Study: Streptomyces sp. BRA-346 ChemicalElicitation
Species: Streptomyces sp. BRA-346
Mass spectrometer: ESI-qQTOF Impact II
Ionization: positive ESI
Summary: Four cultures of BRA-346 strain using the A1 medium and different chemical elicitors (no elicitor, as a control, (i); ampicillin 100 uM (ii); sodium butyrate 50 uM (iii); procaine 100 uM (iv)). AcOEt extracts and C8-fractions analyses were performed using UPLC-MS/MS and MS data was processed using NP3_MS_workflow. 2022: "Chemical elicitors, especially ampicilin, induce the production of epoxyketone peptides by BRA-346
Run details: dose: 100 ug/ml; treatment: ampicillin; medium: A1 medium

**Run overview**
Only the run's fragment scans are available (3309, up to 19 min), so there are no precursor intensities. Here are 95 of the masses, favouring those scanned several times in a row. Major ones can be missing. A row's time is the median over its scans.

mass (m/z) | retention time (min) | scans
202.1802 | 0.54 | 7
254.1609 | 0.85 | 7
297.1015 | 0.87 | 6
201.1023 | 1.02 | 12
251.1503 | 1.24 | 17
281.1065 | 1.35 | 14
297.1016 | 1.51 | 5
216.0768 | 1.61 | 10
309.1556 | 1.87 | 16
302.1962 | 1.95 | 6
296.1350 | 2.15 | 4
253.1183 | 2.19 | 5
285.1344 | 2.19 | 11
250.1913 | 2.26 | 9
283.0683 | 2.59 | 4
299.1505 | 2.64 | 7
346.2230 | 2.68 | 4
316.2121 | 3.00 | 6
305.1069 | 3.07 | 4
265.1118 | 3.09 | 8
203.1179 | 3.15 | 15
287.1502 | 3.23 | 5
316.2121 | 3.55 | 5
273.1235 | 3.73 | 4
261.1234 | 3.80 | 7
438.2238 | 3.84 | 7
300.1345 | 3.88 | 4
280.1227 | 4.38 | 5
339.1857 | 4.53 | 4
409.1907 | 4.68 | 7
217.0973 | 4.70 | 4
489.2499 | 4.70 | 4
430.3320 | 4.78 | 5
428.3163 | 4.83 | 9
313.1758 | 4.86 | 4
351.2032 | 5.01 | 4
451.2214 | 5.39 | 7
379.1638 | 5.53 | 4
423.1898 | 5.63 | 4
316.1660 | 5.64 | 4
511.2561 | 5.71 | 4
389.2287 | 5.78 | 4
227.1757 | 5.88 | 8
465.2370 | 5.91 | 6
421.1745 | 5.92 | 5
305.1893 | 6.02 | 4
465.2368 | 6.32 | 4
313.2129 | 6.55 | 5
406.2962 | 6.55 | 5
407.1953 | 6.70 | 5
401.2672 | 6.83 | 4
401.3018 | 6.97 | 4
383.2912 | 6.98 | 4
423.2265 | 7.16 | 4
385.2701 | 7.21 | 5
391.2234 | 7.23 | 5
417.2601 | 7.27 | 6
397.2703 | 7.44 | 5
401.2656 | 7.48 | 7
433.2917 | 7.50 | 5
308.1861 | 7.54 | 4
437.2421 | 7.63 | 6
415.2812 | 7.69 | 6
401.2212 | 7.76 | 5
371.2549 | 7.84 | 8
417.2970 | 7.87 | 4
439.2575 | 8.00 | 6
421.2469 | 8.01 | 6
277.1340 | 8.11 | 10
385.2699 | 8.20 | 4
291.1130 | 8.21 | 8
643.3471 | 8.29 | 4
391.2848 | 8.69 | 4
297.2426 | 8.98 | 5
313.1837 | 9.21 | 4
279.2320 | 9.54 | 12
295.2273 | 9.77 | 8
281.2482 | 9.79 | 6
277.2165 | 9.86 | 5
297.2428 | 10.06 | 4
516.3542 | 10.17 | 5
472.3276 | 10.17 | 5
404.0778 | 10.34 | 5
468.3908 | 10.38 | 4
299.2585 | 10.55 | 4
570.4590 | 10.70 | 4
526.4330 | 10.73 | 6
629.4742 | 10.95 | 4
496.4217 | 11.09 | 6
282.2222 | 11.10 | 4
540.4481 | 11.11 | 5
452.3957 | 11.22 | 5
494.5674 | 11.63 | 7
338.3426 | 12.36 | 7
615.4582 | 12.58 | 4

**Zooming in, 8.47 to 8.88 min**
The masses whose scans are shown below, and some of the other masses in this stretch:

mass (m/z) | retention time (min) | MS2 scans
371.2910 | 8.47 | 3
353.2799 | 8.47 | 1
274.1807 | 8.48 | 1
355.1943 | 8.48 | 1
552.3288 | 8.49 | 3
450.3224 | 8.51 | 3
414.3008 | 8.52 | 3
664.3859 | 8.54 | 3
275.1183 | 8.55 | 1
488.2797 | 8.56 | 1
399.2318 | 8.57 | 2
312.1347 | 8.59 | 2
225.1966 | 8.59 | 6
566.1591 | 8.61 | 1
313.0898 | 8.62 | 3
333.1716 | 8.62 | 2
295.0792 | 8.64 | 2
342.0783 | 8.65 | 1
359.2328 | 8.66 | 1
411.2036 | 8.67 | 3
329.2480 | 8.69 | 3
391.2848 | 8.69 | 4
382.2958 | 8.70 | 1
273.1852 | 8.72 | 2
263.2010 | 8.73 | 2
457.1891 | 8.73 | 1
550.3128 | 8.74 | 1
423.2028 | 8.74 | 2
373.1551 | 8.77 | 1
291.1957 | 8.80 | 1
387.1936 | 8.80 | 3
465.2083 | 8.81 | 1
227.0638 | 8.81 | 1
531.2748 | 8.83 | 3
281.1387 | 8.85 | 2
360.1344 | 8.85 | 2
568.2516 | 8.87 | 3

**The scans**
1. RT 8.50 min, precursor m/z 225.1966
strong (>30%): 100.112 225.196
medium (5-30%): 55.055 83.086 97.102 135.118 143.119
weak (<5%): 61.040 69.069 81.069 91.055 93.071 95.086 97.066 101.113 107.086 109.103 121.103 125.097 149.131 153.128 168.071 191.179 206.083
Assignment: [M+H]+ of C13H24N2O, probably Dicyclohexylurea, O=C(NC1CCCCC1)NC1CCCCC1. Estimated probability 0.89. Likely class: Organic carbonic acids and derivatives.
Annotated peaks:
  55.055 C4H7+
  69.069 C5H9+
  81.069 C6H9+
  83.086 C6H11+ from *C1CCCCC1
  91.055 C7H7+
  93.071 C7H9+
  95.086 C7H11+
  97.066 C6H9O+
  97.102 C7H13+
  100.112 C6H14N+ from *NC1CCCCC1
  107.086 C8H11+
  125.097 C8H13O+
  135.118 C10H15+
  143.119 C7H15N2O+ from *NC(=O)NC1CCCCC1
  153.128 C10H17O+
  225.196 C13H25N2O+ (precursor)
Structure candidates for C13H24N2O [M+H]+, most likely first:
  Dicyclohexylurea, O=C(NC1CCCCC1)NC1CCCCC1, p=89%
  something else, p=11%

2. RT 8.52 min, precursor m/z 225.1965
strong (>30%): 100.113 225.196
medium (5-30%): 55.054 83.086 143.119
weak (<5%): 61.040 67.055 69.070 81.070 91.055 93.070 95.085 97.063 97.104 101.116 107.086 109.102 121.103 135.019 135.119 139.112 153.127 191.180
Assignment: Dicyclohexylurea, O=C(NC1CCCCC1)NC1CCCCC1; C13H24N2O, [M+H]+. No standard was run. Estimated probability 0.94. Likely class: Organic carbonic acids and derivatives.
Annotated peaks:
  55.054 C4H7+
  67.055 C5H7+
  69.070 C5H9+
  81.070 C6H9+
  83.086 C6H11+ from *C1CCCCC1
  91.055 C7H7+
  93.070 C7H9+
  95.085 C7H11+
  100.113 C6H14N+ from *NC1CCCCC1
  107.086 C8H11+
  109.102 C8H13+
  121.103 C9H13+
  139.112 C9H15O+
  143.119 C7H15N2O+ from *NC(=O)NC1CCCCC1
  153.127 C10H17O+
  225.196 C13H25N2O+ (precursor)
Structure candidates for C13H24N2O [M+H]+, most likely first:
  Dicyclohexylurea, O=C(NC1CCCCC1)NC1CCCCC1, p=94%
  something else, p=6%

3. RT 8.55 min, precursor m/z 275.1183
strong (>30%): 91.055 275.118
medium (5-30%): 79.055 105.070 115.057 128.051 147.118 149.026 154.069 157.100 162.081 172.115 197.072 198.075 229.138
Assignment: Best ion formula, uncertain: C18H15N2O+. Estimated probability 0.74.
Annotated peaks:
  79.055 C6H7+
  91.055 C7H7+
  105.070 C8H9+
  197.072 C12H9N2O+
  275.118 C18H15N2O+ (precursor)

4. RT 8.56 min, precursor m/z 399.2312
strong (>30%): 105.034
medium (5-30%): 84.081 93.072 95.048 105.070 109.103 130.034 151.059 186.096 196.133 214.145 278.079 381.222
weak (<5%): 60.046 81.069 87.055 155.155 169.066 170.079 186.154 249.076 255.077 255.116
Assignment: Best ion formula, uncertain: C20H35N2O4S+. Estimated probability 0.64.
Annotated peaks:
  84.081 C5H10N+
  105.034 C7H5O+
  105.070 C8H9+
  151.059 C9H11S+
  169.066 C12H9O+
  186.096 C9H16NOS+
  196.133 C11H18NO2+
  214.145 C11H20NO3+
  381.222 C20H33N2O3S+

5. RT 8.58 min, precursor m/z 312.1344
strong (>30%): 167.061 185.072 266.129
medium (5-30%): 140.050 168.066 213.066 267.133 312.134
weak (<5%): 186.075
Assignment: [M+H]+ of C17H17N3O3; best candidate, uncertain: CC(C)C(NC(=O)c1cc2c(cn1)[nH]c1ccccc12)C(=O)O. Estimated probability 0.56.
Annotated peaks:
  140.050 C10H6N+
  167.061 C11H7N2+
  185.072 C11H9N2O+
  213.066 C12H9N2O2+
  266.129 C16H16N3O+
  312.134 C17H18N3O3+ (precursor)
Structure candidates for C17H17N3O3 [M+H]+, most likely first:
  CC(C)C(NC(=O)c1cc2c(cn1)[nH]c1ccccc12)C(=O)O, p=56%
  CC(C)C(NC(=O)c1nccc2c1[nH]c1ccccc12)C(=O)O (in silico), p=5%
  something else, p=39%

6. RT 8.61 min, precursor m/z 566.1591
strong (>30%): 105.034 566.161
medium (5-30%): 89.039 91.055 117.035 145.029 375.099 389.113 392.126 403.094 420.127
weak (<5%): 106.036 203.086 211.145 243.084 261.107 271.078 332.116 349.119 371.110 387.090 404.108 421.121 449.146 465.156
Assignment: Mass differences fit C6H10O5 to 404.108. Fragments with one fitting formula: 91.055 C7H7+, 89.039 C7H5+. Often a marker: 91.055 (benzyl or tropylium); isomers are possible.

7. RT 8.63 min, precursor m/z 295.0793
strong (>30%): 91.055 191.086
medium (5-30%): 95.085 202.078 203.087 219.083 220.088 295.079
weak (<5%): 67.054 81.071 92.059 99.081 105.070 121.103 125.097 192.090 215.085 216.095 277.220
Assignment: Ion formula C18H15O2S+; adduct and structure open. Another ion of the same compound would help confirm this. Estimated probability 0.95.
Annotated peaks:
  81.071 C6H9+
  91.055 C7H7+
  105.070 C8H9+
  191.086 C15H11+
  203.087 C16H11+
  219.083 C16H11O+
  295.079 C18H15O2S+ (precursor)

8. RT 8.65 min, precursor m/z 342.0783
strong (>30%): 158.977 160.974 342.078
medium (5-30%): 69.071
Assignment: [M+H]+ of C15H17Cl2N3O2, probably Propiconazole, CCCC1COC(Cn2cncn2)(c2ccc(Cl)cc2Cl)O1. Estimated probability 0.89. Likely class: Benzene and substituted derivatives.
Annotated peaks:
  69.071 C5H9+
  158.977 C7H5Cl2+
  342.078 C15H18Cl2N3O2+ (precursor)
Structure candidates for C15H17Cl2N3O2 [M+H]+, most likely first:
  Propiconazole, CCCC1COC(Cn2cncn2)(c2ccc(Cl)cc2Cl)O1, p=89%
  something else, p=11%

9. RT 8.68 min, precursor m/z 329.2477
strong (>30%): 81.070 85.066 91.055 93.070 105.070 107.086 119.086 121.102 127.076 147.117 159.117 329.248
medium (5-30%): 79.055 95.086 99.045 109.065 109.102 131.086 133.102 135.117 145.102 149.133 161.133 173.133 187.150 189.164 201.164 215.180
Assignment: Ion formula C22H33O2+; adduct and structure open. Estimated probability 1.00. Likely class: Steroids and steroid derivatives.
Annotated peaks:
  79.055 C6H7+
  81.070 C6H9+
  85.066 C5H9O+
  91.055 C7H7+
  93.070 C7H9+
  95.086 C7H11+
  99.045 C5H7O2+
  105.070 C8H9+
  107.086 C8H11+
  109.065 C7H9O+
  109.102 C8H13+
  119.086 C9H11+
  121.102 C9H13+
  127.076 C7H11O2+
  131.086 C10H11+
  133.102 C10H13+
  135.117 C10H15+
  145.102 C11H13+
  147.117 C11H15+
  149.133 C11H17+
  159.117 C12H15+
  161.133 C12H17+
  173.133 C13H17+
  187.150 C14H19+
  189.164 C14H21+
  201.164 C15H21+
  215.180 C16H23+
  329.248 C22H33O2+ (precursor)

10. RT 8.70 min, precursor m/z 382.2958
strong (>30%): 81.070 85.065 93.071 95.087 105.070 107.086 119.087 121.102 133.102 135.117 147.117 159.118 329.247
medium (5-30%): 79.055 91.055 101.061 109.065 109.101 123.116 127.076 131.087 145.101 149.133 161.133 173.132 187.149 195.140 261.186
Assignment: Likely formula C22H36O4 ([M+NH4]+, ion C22H40NO4+). Estimated probability 0.84.
Annotated peaks:
  79.055 C6H7+
  81.070 C6H9+
  85.065 C5H9O+
  91.055 C7H7+
  93.071 C7H9+
  95.087 C7H11+
  101.061 C5H9O2+
  105.070 C8H9+
  107.086 C8H11+
  109.065 C7H9O+
  109.101 C8H13+
  119.087 C9H11+
  121.102 C9H13+
  127.076 C7H11O2+
  131.087 C10H11+
  133.102 C10H13+
  135.117 C10H15+
  145.101 C11H13+
  147.117 C11H15+
  149.133 C11H17+
  159.118 C12H15+
  161.133 C12H17+
  173.132 C13H17+
  187.149 C14H19+
Structure candidates for C22H36O4 [M+NH4]+, most likely first:
  Ciprostene (calcium salt), CCCCCC(O)C=CC1C(O)CC2(C)CC(=CCCCC(=O)O)CC12, p=17%
  Clinprost, CCCCCC(O)C=CC1C(O)CC2C=C(CCCCC(=O)OC)CC21, p=7%
  something else, p=76%

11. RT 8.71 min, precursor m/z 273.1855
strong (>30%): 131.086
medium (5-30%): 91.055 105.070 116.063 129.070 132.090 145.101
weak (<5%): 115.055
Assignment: Ion formula C18H25O2+; adduct and structure open. Estimated probability 0.99.
Annotated peaks:
  91.055 C7H7+
  105.070 C8H9+
  115.055 C9H7+
  116.063 C9H8+•
  129.070 C10H9+
  131.086 C10H11+
  145.101 C11H13+

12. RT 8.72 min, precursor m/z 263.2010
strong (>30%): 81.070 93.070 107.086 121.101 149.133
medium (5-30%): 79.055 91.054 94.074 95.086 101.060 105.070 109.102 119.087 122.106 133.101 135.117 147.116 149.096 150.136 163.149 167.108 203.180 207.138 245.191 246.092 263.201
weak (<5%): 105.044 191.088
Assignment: Ion formula C17H27O2+; adduct and structure open. Estimated probability 1.00.
Annotated peaks:
  79.055 C6H7+
  81.070 C6H9+
  91.054 C7H7+
  93.070 C7H9+
  95.086 C7H11+
  101.060 C5H9O2+
  105.070 C8H9+
  107.086 C8H11+
  109.102 C8H13+
  119.087 C9H11+
  121.101 C9H13+
  133.101 C10H13+
  135.117 C10H15+
  149.096 C10H13O+
  149.133 C11H17+
  163.149 C12H19+
  167.108 C10H15O2+
  203.180 C15H23+
  245.191 C17H25O+
  263.201 C17H27O2+ (precursor)

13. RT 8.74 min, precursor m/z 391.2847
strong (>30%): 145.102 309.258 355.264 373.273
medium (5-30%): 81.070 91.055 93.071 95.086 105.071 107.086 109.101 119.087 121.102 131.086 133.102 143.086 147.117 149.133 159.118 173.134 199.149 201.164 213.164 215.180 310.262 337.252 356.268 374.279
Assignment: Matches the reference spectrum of 12-Ketolithocholic acid. Formula C24H38O4, ion [M+H]+, structure CC(CCC(=O)O)C1CCC2C3CCC4CC(O)CCC4(C)C3CC(=O)C12C. Class: Steroids and steroid derivatives.
Annotated peaks:
  81.070 C6H9+
  93.071 C7H9+
  95.086 C7H11+
  105.071 C8H9+
  107.086 C8H11+
  109.101 C8H13+
  119.087 C9H11+
  121.102 C9H13+
  131.086 C10H11+
  133.102 C10H13+
  145.102 C11H13+
  147.117 C11H15+
  149.133 C11H17+
  159.118 C12H15+
  173.134 C13H17+
  199.149 C15H19+
  201.164 C15H21+
  213.164 C16H21+
  215.180 C16H23+
  309.258 C23H33+
  355.264 C24H35O2+

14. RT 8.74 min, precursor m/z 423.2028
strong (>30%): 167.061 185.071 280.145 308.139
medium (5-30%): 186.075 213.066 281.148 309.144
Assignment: [M+H]+ of C23H26N4O4; a weak lead is CC(C)CC(NC(=O)c1cc2c(cn1)[nH]c1ccccc12)C(=O)N1CCCC1C(=O)O or something close to it. Estimated probability 0.66. Likely class: Carboxylic acids and derivatives.
Annotated peaks:
  167.061 C11H7N2+
  185.071 C11H9N2O+
  213.066 C12H9N2O2+
  280.145 C17H18N3O+
  308.139 C18H18N3O2+

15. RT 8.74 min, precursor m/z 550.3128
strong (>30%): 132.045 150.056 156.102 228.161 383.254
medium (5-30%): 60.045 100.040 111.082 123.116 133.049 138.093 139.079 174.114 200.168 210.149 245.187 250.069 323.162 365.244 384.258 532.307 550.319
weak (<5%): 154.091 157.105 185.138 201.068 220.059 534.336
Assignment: Fragments with one fitting formula: 174.114 C8H16NO3+, 111.082 C7H11O+, 100.040 C4H6NO2+, 60.045 C2H6NO+. Formula candidates: C28H44N3O8+, score 0.28.

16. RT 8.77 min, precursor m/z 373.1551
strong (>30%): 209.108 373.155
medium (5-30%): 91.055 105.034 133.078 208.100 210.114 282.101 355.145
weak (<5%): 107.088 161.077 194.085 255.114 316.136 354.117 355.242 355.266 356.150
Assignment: Mass differences fit H2O to 355.145. Formula candidates: C20H22FN2O4+, score 0.55. If right, neutral C20H21FN2O4, [M+H]+. Under C20H22FN2O4+: assigned product ions: 355.145 C20H20FN2O3+, 209.108 C14H13N2+, 133.078 C5H10FN2O+, 105.034 C7H5O+, 91.055 C7H7+.

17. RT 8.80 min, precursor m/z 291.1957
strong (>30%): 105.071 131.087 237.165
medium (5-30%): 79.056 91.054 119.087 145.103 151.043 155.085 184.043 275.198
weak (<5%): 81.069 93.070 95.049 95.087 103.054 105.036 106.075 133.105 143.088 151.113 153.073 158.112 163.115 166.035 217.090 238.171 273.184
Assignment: Ion formula C18H27O3+; adduct and structure open. Estimated probability 1.00.
Annotated peaks:
  91.054 C7H7+
  105.071 C8H9+
  131.087 C10H11+
  145.103 C11H13+
  237.165 C18H21+
Structure candidates for C18H26O3 [M+H]+, most likely first:
  oxabolone, CC12CCC3C4CCC(=O)C(O)=C4CCC3C1CCC2O, p=7%
  CC12CCC3C4CCC(=O)C(=O)C4CCC3C1CCC2O, p=3%
  something else, p=90%

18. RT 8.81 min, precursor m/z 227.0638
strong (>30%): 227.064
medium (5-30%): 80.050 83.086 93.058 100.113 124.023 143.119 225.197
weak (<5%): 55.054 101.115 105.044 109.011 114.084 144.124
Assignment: Fragments with one fitting formula: 55.054 C4H7+.

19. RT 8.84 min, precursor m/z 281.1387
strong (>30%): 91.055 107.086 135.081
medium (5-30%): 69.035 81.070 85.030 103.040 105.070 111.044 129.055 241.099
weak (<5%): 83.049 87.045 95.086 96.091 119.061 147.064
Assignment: Ion formula C15H21O5+; adduct and structure open. Estimated probability 0.99.
Annotated peaks:
  69.035 C4H5O+
  81.070 C6H9+
  83.049 C5H7O+
  87.045 C4H7O2+
  91.055 C7H7+
  95.086 C7H11+
  103.040 C4H7O3+
  105.070 C8H9+
  107.086 C8H11+
  111.044 C6H7O2+
  129.055 C6H9O3+
  135.081 C9H11O+

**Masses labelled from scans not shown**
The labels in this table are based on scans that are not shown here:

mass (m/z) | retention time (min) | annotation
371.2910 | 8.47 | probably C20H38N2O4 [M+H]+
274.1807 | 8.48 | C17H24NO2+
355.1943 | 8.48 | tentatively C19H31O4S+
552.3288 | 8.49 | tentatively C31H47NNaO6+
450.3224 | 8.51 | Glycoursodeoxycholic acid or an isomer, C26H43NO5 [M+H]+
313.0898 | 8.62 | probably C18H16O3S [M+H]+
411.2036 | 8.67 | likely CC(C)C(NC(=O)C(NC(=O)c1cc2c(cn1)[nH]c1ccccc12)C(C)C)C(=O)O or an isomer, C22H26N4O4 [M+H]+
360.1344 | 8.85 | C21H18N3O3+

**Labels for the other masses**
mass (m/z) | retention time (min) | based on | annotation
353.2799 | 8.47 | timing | probably [M+H-H2O]+ of the molecule that gives 371.2910 (C20H38N2O4)
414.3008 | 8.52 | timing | probably [M+H-2H2O]+ of the molecule that gives 450.3224 (Glycoursodeoxycholic acid or an isomer)
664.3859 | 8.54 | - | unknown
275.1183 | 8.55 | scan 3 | tentatively C18H15N2O+
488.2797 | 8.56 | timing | probably [M+K]+ of the molecule that gives 450.3224 (Glycoursodeoxycholic acid or an isomer)
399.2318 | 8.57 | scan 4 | tentatively C20H35N2O4S+
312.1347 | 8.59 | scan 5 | tentatively CC(C)C(NC(=O)c1cc2c(cn1)[nH]c1ccccc12)C(=O)O, C17H17N3O3 [M+H]+
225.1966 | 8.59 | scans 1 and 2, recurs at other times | likely Dicyclohexylurea, C13H24N2O [M+H]+, usually a lab contaminant (perhaps background, or a peak's tail)
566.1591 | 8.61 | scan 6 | unknown
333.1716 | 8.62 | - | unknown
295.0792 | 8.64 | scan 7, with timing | probably [M+H-H2O]+ of the molecule that gives 313.0898 (C18H16O3S)
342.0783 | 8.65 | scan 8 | likely Propiconazole, C15H17Cl2N3O2 [M+H]+
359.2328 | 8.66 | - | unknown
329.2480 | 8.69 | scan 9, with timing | probably [M+H-2H2O]+ of the molecule that gives 382.2958 (C22H36O4)
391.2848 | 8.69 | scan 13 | putatively 12-Ketolithocholic acid, C24H38O4 [M+H]+
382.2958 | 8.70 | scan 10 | probably C22H36O4 [M+NH4]+
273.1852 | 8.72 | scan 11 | C18H25O2+
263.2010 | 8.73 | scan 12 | C17H27O2+
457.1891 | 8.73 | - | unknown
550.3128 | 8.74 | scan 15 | unknown
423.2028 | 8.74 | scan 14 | tentatively CC(C)CC(NC(=O)c1cc2c(cn1)[nH]c1ccccc12)C(=O)N1CCCC1C(=O)O or an isomer, C23H26N4O4 [M+H]+
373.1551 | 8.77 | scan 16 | unknown
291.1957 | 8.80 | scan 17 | C18H27O3+
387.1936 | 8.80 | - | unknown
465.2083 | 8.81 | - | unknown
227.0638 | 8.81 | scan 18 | unknown
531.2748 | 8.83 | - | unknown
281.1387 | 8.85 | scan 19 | C15H21O5+
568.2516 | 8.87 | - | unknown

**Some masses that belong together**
- At 8.47 min, 2 masses probably come from one molecule, C20H38N2O4: 371.2910 [M+H]+ and 353.2799 [M+H-H2O]+.
- At 8.51 min, 3 masses probably come from one molecule, Glycoursodeoxycholic acid or an isomer (C26H43NO5): 450.3224 [M+H]+, 488.2797 [M+K]+ and 414.3008 [M+H-2H2O]+.
- At 8.62 min, 2 masses probably come from one molecule, C18H16O3S: 313.0898 [M+H]+ and 295.0792 [M+H-H2O]+.
- At 8.70 min, 2 masses probably come from one molecule, C22H36O4: 382.2958 [M+NH4]+ and 329.2480 [M+H-2H2O]+.